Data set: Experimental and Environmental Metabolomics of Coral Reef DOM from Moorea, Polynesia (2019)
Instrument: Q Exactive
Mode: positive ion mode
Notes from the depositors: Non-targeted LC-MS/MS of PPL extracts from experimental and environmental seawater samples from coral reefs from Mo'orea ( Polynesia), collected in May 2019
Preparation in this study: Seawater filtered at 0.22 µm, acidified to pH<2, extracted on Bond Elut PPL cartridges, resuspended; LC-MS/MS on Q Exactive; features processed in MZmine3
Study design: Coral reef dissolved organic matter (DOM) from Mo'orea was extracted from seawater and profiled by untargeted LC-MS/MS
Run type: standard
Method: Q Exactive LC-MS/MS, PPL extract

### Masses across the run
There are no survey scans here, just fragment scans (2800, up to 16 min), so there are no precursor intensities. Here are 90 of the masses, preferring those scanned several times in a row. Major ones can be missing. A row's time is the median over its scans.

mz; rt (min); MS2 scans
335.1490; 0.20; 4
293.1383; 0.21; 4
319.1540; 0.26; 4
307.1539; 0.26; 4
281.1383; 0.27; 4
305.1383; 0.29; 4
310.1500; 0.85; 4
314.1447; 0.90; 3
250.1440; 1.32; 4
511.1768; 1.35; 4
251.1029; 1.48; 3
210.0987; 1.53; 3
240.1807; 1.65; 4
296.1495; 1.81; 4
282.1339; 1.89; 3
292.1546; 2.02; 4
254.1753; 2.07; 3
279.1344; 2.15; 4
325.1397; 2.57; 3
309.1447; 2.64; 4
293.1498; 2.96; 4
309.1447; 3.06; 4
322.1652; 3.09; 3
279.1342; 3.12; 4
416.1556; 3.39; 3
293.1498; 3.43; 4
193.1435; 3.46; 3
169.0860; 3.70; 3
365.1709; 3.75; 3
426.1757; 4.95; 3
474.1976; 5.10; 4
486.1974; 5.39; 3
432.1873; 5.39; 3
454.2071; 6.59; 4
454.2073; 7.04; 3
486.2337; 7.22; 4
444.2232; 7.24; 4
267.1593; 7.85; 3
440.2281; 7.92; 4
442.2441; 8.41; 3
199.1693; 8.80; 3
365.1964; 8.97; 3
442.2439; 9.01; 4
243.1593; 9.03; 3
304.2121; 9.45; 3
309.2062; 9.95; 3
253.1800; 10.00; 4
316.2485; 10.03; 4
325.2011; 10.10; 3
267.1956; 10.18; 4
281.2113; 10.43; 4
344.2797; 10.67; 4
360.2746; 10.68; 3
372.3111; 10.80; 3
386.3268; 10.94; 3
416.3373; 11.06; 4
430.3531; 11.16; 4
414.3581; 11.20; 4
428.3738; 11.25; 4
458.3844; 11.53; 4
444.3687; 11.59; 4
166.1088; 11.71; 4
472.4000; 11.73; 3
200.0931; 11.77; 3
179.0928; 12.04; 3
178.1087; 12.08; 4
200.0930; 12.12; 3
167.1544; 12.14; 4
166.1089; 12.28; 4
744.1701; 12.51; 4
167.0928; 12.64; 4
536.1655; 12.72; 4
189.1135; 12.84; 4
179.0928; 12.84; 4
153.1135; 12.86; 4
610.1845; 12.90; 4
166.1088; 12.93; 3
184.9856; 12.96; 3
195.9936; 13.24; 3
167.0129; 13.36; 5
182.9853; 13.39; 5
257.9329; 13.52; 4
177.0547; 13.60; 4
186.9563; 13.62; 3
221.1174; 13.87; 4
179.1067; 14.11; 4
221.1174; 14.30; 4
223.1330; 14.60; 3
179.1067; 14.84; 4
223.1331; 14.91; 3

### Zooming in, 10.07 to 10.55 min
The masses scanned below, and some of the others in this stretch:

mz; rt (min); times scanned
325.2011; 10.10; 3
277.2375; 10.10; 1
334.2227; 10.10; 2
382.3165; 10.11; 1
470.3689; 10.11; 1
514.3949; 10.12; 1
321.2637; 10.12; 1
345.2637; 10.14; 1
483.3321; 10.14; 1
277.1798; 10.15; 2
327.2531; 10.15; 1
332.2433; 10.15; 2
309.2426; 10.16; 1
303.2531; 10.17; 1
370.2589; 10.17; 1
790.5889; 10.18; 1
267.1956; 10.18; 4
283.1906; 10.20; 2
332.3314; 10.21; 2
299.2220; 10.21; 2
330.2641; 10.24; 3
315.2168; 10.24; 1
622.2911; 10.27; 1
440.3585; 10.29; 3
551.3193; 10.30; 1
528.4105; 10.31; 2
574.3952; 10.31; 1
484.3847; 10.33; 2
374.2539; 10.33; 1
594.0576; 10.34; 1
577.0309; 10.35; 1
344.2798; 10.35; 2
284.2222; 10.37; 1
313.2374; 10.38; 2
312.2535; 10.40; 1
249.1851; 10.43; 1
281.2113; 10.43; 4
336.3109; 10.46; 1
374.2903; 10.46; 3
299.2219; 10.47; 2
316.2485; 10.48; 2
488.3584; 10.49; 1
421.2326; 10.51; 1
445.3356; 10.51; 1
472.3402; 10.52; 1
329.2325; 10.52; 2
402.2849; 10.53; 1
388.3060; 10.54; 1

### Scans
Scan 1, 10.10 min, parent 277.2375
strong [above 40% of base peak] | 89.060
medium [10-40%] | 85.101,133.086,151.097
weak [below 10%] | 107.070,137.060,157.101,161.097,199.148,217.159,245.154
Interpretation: [M+H]+ of C15H32O4, probably 2-[2-(2-nonoxyethoxy)ethoxy]ethanol, CCCCCCCCCOCCOCCOCCO. Likely class: Organooxygen compounds.
Chance of each structure for C15H32O4 [M+H]+: 72% 2-[2-(2-nonoxyethoxy)ethoxy]ethanol, CCCCCCCCCOCCOCCOCCO | 3% 2-[2-[2-(2-methyloctoxy)ethoxy]ethoxy]ethanol, CCCCCCC(C)COCCOCCOCCO | 25% something else
Assigned peaks: 85.101: C6H13+ | 107.070: C4H11O3+ | 151.097: C6H15O4+

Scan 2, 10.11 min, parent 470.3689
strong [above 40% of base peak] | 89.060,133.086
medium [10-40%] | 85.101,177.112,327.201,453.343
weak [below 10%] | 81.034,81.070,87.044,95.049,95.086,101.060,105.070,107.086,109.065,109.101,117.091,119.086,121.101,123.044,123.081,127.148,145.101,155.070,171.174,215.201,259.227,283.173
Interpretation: Tentatively CCCCCCCCCOCCOCCOCCOCCOCCOCCOCCO (C23H48O8, [M+NH4]+). Likely class: Organooxygen compounds.
Chance of each structure for C23H48O8 [M+NH4]+: 60% CCCCCCCCCOCCOCCOCCOCCOCCOCCOCCO | 40% something else
Assigned peaks: 81.034: C5H5O+ | 85.101: C6H13+ | 89.060: C4H9O2+ | 95.086: C7H11+ | 107.086: C8H11+ | 109.101: C8H13+ | 117.091: C6H13O2+ | 133.086: C6H13O3+ | 155.070: C8H11O3+ | 177.112: C8H17O4+ | 215.201: C13H27O2+ | 327.201: C14H31O8+ | 453.343: C23H49O8+ (loss of NH3)

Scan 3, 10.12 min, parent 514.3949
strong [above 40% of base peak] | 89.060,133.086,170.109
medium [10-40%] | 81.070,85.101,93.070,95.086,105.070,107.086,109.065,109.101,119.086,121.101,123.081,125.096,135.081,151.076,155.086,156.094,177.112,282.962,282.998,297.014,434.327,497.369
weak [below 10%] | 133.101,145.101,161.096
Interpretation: Tentatively CCCCCCCCCOCCOCCOCCOCCOCCOCCOCCOCCO (C25H52O9, [M+NH4]+). Likely class: Organooxygen compounds. A better scan would help confirm this.
Chance of each structure for C25H52O9 [M+NH4]+: 55% CCCCCCCCCOCCOCCOCCOCCOCCOCCOCCOCCO | 45% something else
Assigned peaks: 81.070: C6H9+ | 85.101: C6H13+ | 89.060: C4H9O2+ | 93.070: C7H9+ | 95.086: C7H11+ | 105.070: C8H9+ | 107.086: C8H11+ | 109.065: C7H9O+ | 109.101: C8H13+ | 119.086: C9H11+ | 121.101: C9H13+ | 123.081: C8H11O+ | 125.096: C8H13O+ | 133.086: C6H13O3+ | 133.101: C10H13+ | 135.081: C9H11O+ | 145.101: C11H13+ | 151.076: C9H11O2+ | 155.086: C12H11+ | 156.094: C12H12+• | 161.096: C11H13O+ | 170.109: C13H14+• | 177.112: C8H17O4+ | 497.369: C25H53O9+ (loss of NH3)

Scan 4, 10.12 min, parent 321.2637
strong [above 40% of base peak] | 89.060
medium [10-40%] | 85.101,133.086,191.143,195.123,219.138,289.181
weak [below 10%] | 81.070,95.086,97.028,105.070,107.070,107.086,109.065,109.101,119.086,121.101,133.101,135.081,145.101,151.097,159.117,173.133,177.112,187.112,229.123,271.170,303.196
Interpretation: [M+H]+ of C17H36O5; a weak lead is 2-[2-[2-(2-nonoxyethoxy)ethoxy]ethoxy]ethanol, CCCCCCCCCOCCOCCOCCOCCO or something close to it. Likely class: Organooxygen compounds.
Chance of each structure for C17H36O5 [M+H]+: 27% 2-[2-[2-(2-nonoxyethoxy)ethoxy]ethoxy]ethanol, CCCCCCCCCOCCOCCOCCOCCO | 73% something else
Assigned peaks: 81.070: C6H9+ | 85.101: C6H13+ | 95.086: C7H11+ | 97.028: C5H5O2+ | 105.070: C8H9+ | 107.070: C4H11O3+ | 107.086: C8H11+ | 109.065: C7H9O+ | 109.101: C8H13+ | 119.086: C9H11+ | 121.101: C9H13+ | 133.101: C10H13+ | 135.081: C9H11O+ | 145.101: C11H13+ | 151.097: C6H15O4+ | 159.117: C12H15+ | 173.133: C13H17+ | 195.123: C8H19O5+

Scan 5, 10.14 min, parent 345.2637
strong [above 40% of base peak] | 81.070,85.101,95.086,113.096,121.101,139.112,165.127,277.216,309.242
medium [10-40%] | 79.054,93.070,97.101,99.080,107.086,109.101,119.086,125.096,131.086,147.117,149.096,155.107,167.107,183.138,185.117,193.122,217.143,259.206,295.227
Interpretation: Tentatively the lipid FA 18:1;O3 methyl ester (C19H36O5, [M+H]+).
Assigned peaks: 79.054: C6H7+ | 81.070: C6H9+ | 85.101: C6H13+ | 93.070: C7H9+ | 95.086: C7H11+ | 97.101: C7H13+ | 99.080: C6H11O+ | 107.086: C8H11+ | 109.101: C8H13+ | 113.096: C7H13O+ | 119.086: C9H11+ | 121.101: C9H13+ | 125.096: C8H13O+ | 131.086: C10H11+ | 139.112: C9H15O+ | 147.117: C11H15+ | 149.096: C10H13O+ | 155.107: C9H15O2+ | 165.127: C11H17O+ | 167.107: C10H15O2+ | 183.138: C11H19O2+ | 185.117: C10H17O3+ | 217.143: C11H21O4+ | 259.206: C18H27O+ | 277.216: C18H29O2+ | 295.227: C18H31O3+ | 309.242: C19H33O3+ (loss of 2 H2O)

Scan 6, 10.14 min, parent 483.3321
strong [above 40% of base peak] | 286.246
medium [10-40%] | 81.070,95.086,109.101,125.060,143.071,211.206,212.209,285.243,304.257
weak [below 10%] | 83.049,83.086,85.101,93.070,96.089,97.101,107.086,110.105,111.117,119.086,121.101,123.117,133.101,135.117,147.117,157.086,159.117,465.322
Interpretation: Composition C27H47O7+; not identified further. A better scan would help confirm this.
Assigned peaks: 81.070: C6H9+ | 83.049: C5H7O+ | 83.086: C6H11+ | 85.101: C6H13+ | 93.070: C7H9+ | 95.086: C7H11+ | 97.101: C7H13+ | 107.086: C8H11+ | 109.101: C8H13+ | 111.117: C8H15+ | 119.086: C9H11+ | 121.101: C9H13+ | 123.117: C9H15+ | 125.060: C7H9O2+ | 133.101: C10H13+ | 135.117: C10H15+ | 143.071: C7H11O3+ | 147.117: C11H15+ | 157.086: C8H13O3+ | 159.117: C12H15+ | 211.206: C14H27O+ | 285.243: C17H33O3+ | 465.322: C27H45O6+ (loss of H2O)

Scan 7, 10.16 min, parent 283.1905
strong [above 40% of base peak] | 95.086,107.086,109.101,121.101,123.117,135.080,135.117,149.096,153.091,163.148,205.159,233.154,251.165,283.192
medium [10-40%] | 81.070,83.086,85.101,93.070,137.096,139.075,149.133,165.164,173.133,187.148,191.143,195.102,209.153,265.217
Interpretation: Ion C16H27O4+, likely [M+H]+ of C16H26O4; structure open.
Assigned peaks: 81.070: C6H9+ | 83.086: C6H11+ | 85.101: C6H13+ | 93.070: C7H9+ | 95.086: C7H11+ | 107.086: C8H11+ | 109.101: C8H13+ | 121.101: C9H13+ | 123.117: C9H15+ | 135.080: C9H11O+ | 135.117: C10H15+ | 137.096: C9H13O+ | 139.075: C8H11O2+ | 149.096: C10H13O+ | 149.133: C11H17+ | 153.091: C9H13O2+ | 163.148: C12H19+ | 165.164: C12H21+ | 173.133: C13H17+ | 187.148: C14H19+ | 191.143: C13H19O+ (loss of C3H8O3) | 195.102: C11H15O3+ (loss of C5H12O) | 205.159: C14H21O+ (loss of C2H6O3) | 209.153: C13H21O2+ (loss of C3H6O2) | 233.154: C15H21O2+ | 251.165: C15H23O3+ (loss of CH4O) | 283.192: precursor

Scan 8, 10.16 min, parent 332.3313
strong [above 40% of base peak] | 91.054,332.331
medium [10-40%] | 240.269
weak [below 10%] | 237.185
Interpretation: [M]+ of C23H42N; a weak lead is Benzyl-dimethyl-tetradecylammonium, CCCCCCCCCCCCCC[N+](C)(C)Cc1ccccc1 or something close to it. Likely class: Benzene and substituted derivatives.
Assigned peaks: 91.054: C7H7+ | 240.269: C16H34N+ (loss of C7H8) | 332.331: precursor

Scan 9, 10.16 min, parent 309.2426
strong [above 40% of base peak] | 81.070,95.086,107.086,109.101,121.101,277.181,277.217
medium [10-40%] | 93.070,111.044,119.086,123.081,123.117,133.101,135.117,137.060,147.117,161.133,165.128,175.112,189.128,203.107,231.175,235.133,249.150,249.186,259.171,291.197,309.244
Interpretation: Appears at about the same time as scan 5, and together they fit one molecule, C19H36O5, as [M+H]+ there and [M+H-2H2O]+ here. So this ion is probably C19H33O3+.
Assigned peaks: 81.070: C6H9+ | 93.070: C7H9+ | 95.086: C7H11+ | 107.086: C8H11+ | 109.101: C8H13+ | 111.044: C6H7O2+ | 119.086: C9H11+ | 121.101: C9H13+ | 123.081: C8H11O+ | 123.117: C9H15+ | 133.101: C10H13+ | 135.117: C10H15+ | 137.060: C8H9O2+ | 147.117: C11H15+ | 161.133: C12H17+ | 165.128: C11H17O+ | 231.175: C16H23O+ | 249.186: C16H25O2+ (loss of C3H8O) | 277.217: C18H29O2+ (loss of CH4O) | 309.244: precursor

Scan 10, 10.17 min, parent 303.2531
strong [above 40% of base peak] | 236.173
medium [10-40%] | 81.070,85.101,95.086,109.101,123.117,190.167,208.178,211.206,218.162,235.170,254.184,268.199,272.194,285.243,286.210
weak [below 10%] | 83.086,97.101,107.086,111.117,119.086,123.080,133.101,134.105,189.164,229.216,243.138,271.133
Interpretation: Ion C17H35O4+, likely [M+H]+ of C17H34O4; structure open. Much of the strong signal is not assigned to this ion.

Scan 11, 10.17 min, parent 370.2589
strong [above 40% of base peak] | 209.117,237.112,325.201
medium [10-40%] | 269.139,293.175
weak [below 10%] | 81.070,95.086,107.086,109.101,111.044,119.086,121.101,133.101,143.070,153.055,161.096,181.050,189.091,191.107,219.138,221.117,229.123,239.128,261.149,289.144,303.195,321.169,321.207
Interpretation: Best ion formula, uncertain: C20H36NO5+.
Assigned peaks: 95.086: C7H11+ | 143.070: C7H11O3+ | 161.096: C11H13O+ | 189.091: C12H13O2+ | 209.117: C12H17O3+ | 269.139: C14H21O5+ | 293.175: C17H25O4+ | 325.201: C18H29O5+ (loss of C2H7N)

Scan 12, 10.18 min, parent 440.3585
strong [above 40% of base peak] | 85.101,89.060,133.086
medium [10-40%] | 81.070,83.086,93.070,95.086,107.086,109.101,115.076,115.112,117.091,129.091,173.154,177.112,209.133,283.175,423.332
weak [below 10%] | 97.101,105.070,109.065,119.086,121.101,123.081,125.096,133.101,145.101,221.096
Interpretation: [M+NH4]+ of C22H46O7; a weak lead is CCCCCCCCCCOCCOCCOCCOCCOCCOCCO or something close to it. Likely class: Organooxygen compounds.
Chance of each structure for C22H46O7 [M+NH4]+: 44% CCCCCCCCCCOCCOCCOCCOCCOCCOCCO | 5% CC(C)CCCCCCCOCCOCCOCCOCCOCCOCCO | 51% something else
Assigned peaks: 81.070: C6H9+ | 83.086: C6H11+ | 85.101: C6H13+ | 89.060: C4H9O2+ | 93.070: C7H9+ | 95.086: C7H11+ | 97.101: C7H13+ | 105.070: C8H9+ | 107.086: C8H11+ | 109.065: C7H9O+ | 109.101: C8H13+ | 115.076: C6H11O2+ | 115.112: C7H15O+ | 117.091: C6H13O2+ | 119.086: C9H11+ | 121.101: C9H13+ | 123.081: C8H11O+ | 125.096: C8H13O+ | 129.091: C7H13O2+ | 133.086: C6H13O3+ | 133.101: C10H13+ | 145.101: C11H13+ | 173.154: C10H21O2+ | 177.112: C8H17O4+ | 283.175: C12H27O7+ | 423.332: C22H47O7+ (loss of NH3)

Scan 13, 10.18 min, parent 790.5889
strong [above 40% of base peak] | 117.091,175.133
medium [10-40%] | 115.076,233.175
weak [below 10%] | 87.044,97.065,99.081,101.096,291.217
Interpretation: [M+NH4]+ of C39H80O14, probably CC(O)COC(C)COC(C)COC(C)COC(C)COC(C)COC(C)COC(C)COC(C)COC(C)COC(C)COC(C)COC(C)CO. Likely class: Organooxygen compounds.
Chance of each structure for C39H80O14 [M+NH4]+: 76% CC(O)COC(C)COC(C)COC(C)COC(C)COC(C)COC(C)COC(C)COC(C)COC(C)COC(C)COC(C)COC(C)CO | 24% something else
Assigned peaks: 99.081: C6H11O+ | 101.096: C6H13O+ | 115.076: C6H11O2+ | 117.091: C6H13O2+ | 175.133: C9H19O3+ | 233.175: C12H25O4+

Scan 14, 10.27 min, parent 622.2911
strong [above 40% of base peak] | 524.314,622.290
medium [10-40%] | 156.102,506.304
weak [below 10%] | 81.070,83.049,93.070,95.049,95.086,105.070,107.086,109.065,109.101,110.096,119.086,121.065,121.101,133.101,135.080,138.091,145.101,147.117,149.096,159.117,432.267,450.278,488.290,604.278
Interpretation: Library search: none. Tentative formulas, best first: C33H46NNaO7P+ 0.16. Losses from the precursor: H3PO4 to 524.314. Fragments with one fitting formula: 159.117 C12H15+, 156.102 C8H14NO2+, 149.096 C10H13O+, 147.117 C11H15+, 145.101 C11H13+, 138.091 C8H12NO+, 135.080 C9H11O+, 133.101 C10H13+, 121.101 C9H13+, 121.065 C8H9O+, 119.086 C9H11+, 110.096 C7H12N+, 109.101 C8H13+, 109.065 C7H9O+, 107.086 C8H11+, 105.070 C8H9+, 95.086 C7H11+, 95.049 C6H7O+, 93.070 C7H9+, 83.049 C5H7O+, 81.070 C6H9+.

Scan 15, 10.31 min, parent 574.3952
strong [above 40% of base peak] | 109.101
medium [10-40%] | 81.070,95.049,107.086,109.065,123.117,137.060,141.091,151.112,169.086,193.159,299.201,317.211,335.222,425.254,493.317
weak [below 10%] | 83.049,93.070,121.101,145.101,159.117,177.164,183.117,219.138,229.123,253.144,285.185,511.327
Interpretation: Best ion formula, uncertain: C30H56NO9+. This ion alone may not settle the call.
Assigned peaks: 81.070: C6H9+ | 83.049: C5H7O+ | 93.070: C7H9+ | 95.049: C6H7O+ | 107.086: C8H11+ | 109.065: C7H9O+ | 109.101: C8H13+ | 121.101: C9H13+ | 123.117: C9H15+ | 137.060: C8H9O2+ | 141.091: C8H13O2+ | 145.101: C11H13+ | 151.112: C10H15O+ | 159.117: C12H15+ | 169.086: C9H13O3+ | 177.164: C13H21+ | 183.117: C14H15+ | 193.159: C13H21O+ | 219.138: C14H19O2+ | 229.123: C15H17O2+ | 253.144: C14H21O4+ | 285.185: C19H25O2+ | 299.201: C20H27O2+ | 493.317: C28H45O7+ | 511.327: C28H47O8+

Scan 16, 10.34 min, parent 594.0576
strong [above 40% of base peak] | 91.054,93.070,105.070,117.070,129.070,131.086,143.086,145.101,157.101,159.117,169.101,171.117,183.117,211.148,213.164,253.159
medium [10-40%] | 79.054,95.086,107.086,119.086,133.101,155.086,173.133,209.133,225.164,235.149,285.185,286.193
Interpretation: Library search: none. No formula scored well. Fragments with one fitting formula: 173.133 C13H17+, 171.117 C13H15+, 169.101 C13H13+, 159.117 C12H15+, 157.101 C12H13+, 155.086 C12H11+, 145.101 C11H13+, 143.086 C11H11+, 133.101 C10H13+, 131.086 C10H11+, 129.070 C10H9+, 119.086 C9H11+, 117.070 C9H9+, 107.086 C8H11+, 105.070 C8H9+, 95.086 C7H11+, 93.070 C7H9+, 91.054 C7H7+, 79.054 C6H7+. Commonly read as 91.054 (benzyl or tropylium), though other structures fit.

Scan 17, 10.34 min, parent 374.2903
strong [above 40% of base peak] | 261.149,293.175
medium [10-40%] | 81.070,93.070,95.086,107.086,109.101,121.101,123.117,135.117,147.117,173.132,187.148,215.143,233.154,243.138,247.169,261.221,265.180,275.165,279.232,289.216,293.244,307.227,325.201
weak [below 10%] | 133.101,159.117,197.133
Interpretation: Ion C20H40NO5+, likely [M+NH4]+ of C20H36O5; structure open. Much of the strong signal is not assigned to this ion.

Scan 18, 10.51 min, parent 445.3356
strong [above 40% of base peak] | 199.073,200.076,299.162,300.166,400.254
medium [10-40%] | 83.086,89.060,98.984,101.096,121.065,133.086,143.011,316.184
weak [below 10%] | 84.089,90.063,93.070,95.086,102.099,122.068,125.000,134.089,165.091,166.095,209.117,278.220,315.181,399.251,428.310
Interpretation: Composition C24H46NO6+; not identified further. What was isolated is the M+1 isotope of that ion.

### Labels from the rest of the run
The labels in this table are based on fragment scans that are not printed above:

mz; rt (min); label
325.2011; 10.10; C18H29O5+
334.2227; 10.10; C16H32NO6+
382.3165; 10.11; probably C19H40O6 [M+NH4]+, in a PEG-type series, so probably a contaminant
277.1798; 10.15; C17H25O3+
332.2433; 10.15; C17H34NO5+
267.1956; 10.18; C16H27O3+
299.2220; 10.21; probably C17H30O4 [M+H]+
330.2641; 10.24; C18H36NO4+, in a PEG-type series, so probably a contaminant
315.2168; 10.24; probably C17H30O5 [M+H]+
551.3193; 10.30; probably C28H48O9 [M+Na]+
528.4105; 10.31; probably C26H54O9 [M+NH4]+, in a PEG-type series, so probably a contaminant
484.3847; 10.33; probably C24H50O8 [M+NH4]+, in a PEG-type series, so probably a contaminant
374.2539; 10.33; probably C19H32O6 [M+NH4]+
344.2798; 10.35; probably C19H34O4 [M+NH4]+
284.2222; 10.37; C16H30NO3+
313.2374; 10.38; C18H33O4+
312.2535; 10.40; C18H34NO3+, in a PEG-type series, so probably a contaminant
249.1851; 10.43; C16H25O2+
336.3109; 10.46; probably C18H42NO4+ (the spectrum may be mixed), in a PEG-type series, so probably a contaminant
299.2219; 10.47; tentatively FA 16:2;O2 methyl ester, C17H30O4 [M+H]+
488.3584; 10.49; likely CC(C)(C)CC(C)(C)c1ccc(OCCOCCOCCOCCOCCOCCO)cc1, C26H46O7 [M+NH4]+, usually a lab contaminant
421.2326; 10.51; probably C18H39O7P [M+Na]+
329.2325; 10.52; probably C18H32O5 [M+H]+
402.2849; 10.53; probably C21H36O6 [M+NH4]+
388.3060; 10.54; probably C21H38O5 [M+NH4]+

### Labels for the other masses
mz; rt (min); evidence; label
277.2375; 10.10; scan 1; likely 2-[2-(2-nonoxyethoxy)ethoxy]ethanol, C15H32O4 [M+H]+, usually a lab contaminant
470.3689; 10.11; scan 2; tentatively CCCCCCCCCOCCOCCOCCOCCOCCOCCOCCO, C23H48O8 [M+NH4]+, usually a lab contaminant
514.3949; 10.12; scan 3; tentatively CCCCCCCCCOCCOCCOCCOCCOCCOCCOCCOCCO, C25H52O9 [M+NH4]+, usually a lab contaminant
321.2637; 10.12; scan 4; tentatively 2-[2-[2-(2-nonoxyethoxy)ethoxy]ethoxy]ethanol or an isomer, C17H36O5 [M+H]+, usually a lab contaminant
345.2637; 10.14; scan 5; tentatively FA 18:1;O3 methyl ester, C19H36O5 [M+H]+
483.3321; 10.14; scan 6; probably C27H47O7+
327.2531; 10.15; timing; probably [M+H-H2O]+ of the molecule that gives 345.2637 (tentatively FA 18:1;O3 methyl ester)
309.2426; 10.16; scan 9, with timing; probably [M+H-2H2O]+ of the molecule that gives 345.2637 (tentatively FA 18:1;O3 methyl ester)
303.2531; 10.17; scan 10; probably C17H34O4 [M+H]+ (the spectrum may be mixed)
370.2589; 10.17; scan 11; tentatively C20H36NO5+
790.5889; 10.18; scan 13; likely CC(O)COC(C)COC(C)COC(C)COC(C)COC(C)COC(C)COC(C)COC(C)COC(C)COC(C)COC(C)COC(C)CO, C39H80O14 [M+NH4]+, usually a lab contaminant
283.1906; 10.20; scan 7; probably C16H26O4 [M+H]+
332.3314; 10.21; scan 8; tentatively Benzyl-dimethyl-tetradecylammonium or an isomer, C23H42N [M]+, usually a lab contaminant
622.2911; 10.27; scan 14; unknown
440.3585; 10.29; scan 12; tentatively CCCCCCCCCCOCCOCCOCCOCCOCCOCCO or an isomer, C22H46O7 [M+NH4]+, usually a lab contaminant
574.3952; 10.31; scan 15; tentatively C30H56NO9+
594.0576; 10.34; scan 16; unknown
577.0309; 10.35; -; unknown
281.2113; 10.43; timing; probably [M+H-H2O]+ of the molecule that gives 299.2219 (tentatively FA 16:2;O2 methyl ester)
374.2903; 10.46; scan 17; probably C20H36O5 [M+NH4]+ (the spectrum may be mixed), in a PEG-type series, so probably a contaminant
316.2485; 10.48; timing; probably [M+NH4]+ of the molecule that gives 299.2219 (tentatively FA 16:2;O2 methyl ester)
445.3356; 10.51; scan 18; perhaps an isotope peak of C24H46NO6+
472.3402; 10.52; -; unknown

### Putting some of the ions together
- At 10.14 min, 3 masses probably come from one molecule, tentatively FA 18:1;O3 methyl ester (C19H36O5): 345.2637 [M+H]+, 327.2531 [M+H-H2O]+ and 309.2426 [M+H-2H2O]+.
- At 10.47 min, 3 masses probably come from one molecule, tentatively FA 16:2;O2 methyl ester (C17H30O4): 299.2219 [M+H]+, 316.2485 [M+NH4]+ and 281.2113 [M+H-H2O]+.